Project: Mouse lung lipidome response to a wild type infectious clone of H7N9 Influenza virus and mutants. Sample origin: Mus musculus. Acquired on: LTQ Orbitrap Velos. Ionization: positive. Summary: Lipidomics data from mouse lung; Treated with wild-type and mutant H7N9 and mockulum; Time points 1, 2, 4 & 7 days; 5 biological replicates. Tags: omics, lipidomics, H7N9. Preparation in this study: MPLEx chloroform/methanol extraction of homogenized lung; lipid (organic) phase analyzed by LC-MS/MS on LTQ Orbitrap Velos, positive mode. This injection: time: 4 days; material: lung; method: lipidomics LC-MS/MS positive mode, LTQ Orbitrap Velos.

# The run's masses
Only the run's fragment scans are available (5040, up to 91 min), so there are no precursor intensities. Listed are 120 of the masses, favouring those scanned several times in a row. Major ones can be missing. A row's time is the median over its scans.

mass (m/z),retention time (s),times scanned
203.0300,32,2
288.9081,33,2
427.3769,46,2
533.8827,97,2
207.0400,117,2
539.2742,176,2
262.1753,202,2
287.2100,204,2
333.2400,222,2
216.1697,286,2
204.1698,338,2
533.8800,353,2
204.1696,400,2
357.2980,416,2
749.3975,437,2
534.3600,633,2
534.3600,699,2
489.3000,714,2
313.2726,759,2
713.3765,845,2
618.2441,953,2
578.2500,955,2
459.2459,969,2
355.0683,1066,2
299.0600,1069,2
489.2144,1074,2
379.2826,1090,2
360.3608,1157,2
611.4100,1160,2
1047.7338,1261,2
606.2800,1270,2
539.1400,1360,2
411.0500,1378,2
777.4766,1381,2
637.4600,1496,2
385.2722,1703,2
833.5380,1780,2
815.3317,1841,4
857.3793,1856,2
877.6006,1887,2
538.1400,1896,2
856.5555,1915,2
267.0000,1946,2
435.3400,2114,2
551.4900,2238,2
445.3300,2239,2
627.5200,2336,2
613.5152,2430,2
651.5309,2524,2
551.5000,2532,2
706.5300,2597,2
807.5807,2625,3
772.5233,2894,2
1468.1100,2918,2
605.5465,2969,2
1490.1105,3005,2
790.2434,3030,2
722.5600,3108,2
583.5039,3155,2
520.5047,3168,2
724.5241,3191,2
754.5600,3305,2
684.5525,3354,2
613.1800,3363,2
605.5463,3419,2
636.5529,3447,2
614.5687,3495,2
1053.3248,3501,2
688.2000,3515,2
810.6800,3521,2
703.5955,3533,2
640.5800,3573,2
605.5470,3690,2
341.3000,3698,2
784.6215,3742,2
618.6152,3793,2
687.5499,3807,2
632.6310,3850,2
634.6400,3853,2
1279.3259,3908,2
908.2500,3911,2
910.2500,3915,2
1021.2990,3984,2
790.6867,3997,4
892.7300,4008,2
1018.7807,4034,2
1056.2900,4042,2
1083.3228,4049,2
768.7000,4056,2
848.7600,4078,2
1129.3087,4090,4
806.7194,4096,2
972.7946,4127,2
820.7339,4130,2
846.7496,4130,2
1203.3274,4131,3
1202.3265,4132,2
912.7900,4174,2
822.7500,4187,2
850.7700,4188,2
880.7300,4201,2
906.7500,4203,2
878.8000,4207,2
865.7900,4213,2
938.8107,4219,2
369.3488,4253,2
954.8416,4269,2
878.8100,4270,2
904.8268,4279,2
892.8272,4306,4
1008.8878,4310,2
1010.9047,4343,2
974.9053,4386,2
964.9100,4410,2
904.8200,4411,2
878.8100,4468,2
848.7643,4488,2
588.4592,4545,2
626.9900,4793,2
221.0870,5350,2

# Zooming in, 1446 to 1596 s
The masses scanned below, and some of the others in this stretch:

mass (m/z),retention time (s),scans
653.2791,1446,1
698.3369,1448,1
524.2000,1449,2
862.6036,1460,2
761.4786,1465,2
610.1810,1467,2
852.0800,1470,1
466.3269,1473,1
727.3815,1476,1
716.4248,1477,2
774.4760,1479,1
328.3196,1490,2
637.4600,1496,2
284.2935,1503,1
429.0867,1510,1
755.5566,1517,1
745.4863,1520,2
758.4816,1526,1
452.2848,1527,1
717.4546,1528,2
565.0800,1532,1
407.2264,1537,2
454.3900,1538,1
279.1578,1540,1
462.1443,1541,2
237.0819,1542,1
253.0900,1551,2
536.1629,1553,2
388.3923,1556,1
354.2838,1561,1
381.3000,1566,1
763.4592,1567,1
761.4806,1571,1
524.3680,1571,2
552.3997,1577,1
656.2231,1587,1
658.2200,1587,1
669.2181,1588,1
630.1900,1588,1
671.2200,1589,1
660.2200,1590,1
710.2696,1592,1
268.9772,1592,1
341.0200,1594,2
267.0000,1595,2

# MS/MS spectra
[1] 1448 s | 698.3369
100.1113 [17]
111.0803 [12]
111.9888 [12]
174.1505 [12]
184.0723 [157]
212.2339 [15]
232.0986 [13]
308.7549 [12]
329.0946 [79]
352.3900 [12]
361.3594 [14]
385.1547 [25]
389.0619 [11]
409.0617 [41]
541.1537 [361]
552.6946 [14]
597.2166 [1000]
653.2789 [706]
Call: Precursor loses C2H7N to 653.2789. Ranked ion formulas (unconfirmed): C34H52NO14+, score 0.10. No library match.

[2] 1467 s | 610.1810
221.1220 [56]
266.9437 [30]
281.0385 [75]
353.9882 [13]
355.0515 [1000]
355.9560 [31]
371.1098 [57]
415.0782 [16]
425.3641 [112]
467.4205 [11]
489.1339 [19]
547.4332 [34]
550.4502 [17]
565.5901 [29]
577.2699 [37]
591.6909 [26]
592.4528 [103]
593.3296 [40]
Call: Reads as siloxane background ion. A better scan would help confirm this.

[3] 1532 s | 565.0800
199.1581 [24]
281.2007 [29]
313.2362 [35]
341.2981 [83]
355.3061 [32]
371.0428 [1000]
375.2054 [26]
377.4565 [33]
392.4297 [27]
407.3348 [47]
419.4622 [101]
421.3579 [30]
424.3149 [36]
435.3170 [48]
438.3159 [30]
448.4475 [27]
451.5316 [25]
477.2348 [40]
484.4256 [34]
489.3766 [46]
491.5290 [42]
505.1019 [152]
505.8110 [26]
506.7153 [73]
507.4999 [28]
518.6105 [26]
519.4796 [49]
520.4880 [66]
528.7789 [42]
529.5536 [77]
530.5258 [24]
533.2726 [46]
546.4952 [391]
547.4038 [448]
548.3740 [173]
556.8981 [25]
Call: Best ion formula, uncertain: C16H27N2O16P2+. A better scan would help confirm this.

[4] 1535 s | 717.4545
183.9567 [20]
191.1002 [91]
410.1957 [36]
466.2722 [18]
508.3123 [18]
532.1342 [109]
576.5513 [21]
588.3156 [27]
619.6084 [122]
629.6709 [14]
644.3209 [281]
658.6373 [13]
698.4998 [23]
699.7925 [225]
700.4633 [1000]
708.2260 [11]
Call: Best ion formula, uncertain: C42H61N4O6+. A better scan would help confirm this. Much of the strong signal is not assigned to this ion.

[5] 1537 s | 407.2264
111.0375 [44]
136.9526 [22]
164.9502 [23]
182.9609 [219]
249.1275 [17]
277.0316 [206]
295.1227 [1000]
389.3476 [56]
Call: Ion formula C20H39O4S2+; adduct and structure open. A better scan would help confirm this. Much of the strong signal is not assigned to this ion.

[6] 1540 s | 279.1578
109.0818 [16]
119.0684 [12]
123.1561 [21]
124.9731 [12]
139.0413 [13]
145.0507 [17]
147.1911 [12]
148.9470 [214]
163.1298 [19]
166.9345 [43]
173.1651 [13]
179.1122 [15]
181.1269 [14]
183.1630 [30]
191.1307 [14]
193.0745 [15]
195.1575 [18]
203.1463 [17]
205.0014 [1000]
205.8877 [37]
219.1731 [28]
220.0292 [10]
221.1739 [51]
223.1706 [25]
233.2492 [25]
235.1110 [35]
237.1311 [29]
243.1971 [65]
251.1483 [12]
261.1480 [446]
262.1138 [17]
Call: Ion formula C16H23O4+; adduct and structure open. A better scan would help confirm this. Much of the strong signal is not assigned to this ion.

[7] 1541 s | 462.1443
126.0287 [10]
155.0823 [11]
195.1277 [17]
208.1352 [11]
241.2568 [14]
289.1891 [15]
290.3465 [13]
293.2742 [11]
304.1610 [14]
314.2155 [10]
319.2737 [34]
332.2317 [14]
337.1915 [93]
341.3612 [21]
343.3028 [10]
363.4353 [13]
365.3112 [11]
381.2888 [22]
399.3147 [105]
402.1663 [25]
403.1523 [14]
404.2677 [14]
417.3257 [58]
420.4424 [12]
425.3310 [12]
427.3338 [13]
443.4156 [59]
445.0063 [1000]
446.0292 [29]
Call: Reads as siloxane background ion. A better scan would help confirm this.

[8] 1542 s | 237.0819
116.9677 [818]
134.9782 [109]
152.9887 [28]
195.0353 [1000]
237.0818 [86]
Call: Reads as inorganic or metal-containing ion.

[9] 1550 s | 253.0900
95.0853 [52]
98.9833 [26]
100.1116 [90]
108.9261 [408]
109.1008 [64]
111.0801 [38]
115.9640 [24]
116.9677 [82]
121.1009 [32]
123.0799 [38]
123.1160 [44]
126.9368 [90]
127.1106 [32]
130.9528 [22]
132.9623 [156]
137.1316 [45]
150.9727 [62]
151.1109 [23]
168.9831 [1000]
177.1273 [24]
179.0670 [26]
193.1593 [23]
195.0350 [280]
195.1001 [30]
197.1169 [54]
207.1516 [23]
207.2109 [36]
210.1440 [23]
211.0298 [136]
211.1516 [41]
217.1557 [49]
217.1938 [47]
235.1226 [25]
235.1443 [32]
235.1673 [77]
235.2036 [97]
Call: Low-mass fragments fit 109.1008 C8H13+, 95.0853 C7H11+. No formula scored well. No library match.

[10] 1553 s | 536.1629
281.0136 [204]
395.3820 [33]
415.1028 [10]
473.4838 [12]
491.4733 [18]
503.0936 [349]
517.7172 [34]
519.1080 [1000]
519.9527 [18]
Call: Reads as siloxane background ion. A better scan would help confirm this.

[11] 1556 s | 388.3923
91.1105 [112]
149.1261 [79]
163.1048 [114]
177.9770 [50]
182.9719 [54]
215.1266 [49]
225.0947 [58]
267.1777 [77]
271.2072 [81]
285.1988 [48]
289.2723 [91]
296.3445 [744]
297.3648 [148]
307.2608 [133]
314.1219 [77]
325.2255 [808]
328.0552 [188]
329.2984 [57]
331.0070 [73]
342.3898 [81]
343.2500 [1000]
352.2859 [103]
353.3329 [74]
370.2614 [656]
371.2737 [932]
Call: Ion formula C27H50N+; adduct and structure open. A better scan would help confirm this.

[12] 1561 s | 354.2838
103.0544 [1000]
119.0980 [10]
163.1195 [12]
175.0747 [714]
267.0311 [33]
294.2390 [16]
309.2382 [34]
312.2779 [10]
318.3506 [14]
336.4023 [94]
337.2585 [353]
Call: Precursor loses NH3 to 337.2585. Low-mass fragments fit 103.0544 C8H7+. No formula scored well. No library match.

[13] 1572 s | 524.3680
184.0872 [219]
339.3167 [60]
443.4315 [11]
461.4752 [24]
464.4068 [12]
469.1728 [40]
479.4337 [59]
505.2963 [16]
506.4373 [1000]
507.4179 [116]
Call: Ion formula C26H55NO7P+; adduct and structure open. A better scan would help confirm this. Much of the strong signal is not assigned to this ion.

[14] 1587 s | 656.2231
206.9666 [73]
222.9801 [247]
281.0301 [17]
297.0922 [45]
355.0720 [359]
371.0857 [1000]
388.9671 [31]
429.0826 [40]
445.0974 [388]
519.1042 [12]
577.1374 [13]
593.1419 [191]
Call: Reads as siloxane background ion. A better scan would help confirm this.

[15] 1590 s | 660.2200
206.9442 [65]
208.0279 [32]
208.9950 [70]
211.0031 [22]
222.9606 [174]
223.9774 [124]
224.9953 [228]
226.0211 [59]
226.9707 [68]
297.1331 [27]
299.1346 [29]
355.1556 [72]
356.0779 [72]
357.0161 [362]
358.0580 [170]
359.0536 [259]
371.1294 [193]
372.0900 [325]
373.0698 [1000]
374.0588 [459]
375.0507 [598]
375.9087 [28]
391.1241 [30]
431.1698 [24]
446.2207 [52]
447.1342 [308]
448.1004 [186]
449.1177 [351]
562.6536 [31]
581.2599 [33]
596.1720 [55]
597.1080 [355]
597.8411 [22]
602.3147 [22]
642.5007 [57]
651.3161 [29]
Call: No formula scored well. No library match.

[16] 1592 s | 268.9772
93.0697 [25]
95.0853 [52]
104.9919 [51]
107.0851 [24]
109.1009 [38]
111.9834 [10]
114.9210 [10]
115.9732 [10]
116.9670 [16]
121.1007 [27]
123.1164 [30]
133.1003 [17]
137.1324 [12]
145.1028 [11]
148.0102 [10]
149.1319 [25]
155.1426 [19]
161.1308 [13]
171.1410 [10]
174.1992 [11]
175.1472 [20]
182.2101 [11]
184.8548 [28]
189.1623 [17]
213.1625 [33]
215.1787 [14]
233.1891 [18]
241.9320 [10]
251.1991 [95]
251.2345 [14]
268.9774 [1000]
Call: No formula scored well. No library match.

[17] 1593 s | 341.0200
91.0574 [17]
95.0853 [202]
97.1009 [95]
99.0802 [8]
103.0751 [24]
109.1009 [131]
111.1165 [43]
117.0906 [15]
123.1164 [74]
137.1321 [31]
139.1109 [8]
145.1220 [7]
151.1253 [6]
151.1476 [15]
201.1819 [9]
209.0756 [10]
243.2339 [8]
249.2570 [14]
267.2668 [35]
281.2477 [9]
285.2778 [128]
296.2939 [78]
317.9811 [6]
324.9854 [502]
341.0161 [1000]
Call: Low-mass fragments fit 137.1321 C10H17+, 123.1164 C9H15+, 111.1165 C8H15+, 109.1009 C8H13+, 97.1009 C7H13+, 95.0853 C7H11+. No formula scored well. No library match.

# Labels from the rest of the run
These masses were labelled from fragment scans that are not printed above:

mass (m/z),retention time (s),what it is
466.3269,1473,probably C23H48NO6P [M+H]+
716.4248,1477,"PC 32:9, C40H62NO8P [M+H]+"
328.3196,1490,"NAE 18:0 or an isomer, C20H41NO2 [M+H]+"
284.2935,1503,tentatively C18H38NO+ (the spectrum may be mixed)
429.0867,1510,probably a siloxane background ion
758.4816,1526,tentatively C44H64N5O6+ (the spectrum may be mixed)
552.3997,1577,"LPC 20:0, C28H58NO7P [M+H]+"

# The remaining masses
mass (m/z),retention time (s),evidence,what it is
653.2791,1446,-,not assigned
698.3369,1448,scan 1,not assigned
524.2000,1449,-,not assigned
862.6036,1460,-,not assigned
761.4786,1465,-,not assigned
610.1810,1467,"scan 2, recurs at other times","probably a siloxane background ion (perhaps background, or a peak's tail)"
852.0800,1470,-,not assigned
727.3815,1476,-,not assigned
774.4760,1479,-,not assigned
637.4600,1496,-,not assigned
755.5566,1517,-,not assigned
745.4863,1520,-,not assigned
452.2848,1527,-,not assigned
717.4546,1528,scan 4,tentatively C42H61N4O6+ (the spectrum may be mixed)
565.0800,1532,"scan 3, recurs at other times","tentatively C16H27N2O16P2+ (perhaps background, or a peak's tail)"
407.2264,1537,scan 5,probably C20H39O4S2+ (the spectrum may be mixed)
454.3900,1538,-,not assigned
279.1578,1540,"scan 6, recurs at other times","probably C16H23O4+ (the spectrum may be mixed) (perhaps background, or a peak's tail)"
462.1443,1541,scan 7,probably a siloxane background ion
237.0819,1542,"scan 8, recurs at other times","probably an inorganic or metal-containing ion (perhaps background, or a peak's tail)"
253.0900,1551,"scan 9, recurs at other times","not assigned (perhaps background, or a peak's tail)"
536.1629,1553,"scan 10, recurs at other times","probably a siloxane background ion (perhaps background, or a peak's tail)"
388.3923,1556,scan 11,probably C27H50N+
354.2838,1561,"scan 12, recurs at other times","not assigned (perhaps background, or a peak's tail)"
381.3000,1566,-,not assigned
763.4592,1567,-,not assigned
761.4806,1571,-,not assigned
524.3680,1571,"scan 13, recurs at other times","probably C26H55NO7P+ (the spectrum may be mixed) (perhaps background, or a peak's tail)"
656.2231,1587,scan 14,probably a siloxane background ion
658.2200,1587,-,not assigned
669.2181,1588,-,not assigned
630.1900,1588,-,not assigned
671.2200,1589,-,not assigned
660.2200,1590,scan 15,not assigned
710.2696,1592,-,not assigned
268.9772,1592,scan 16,not assigned
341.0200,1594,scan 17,not assigned
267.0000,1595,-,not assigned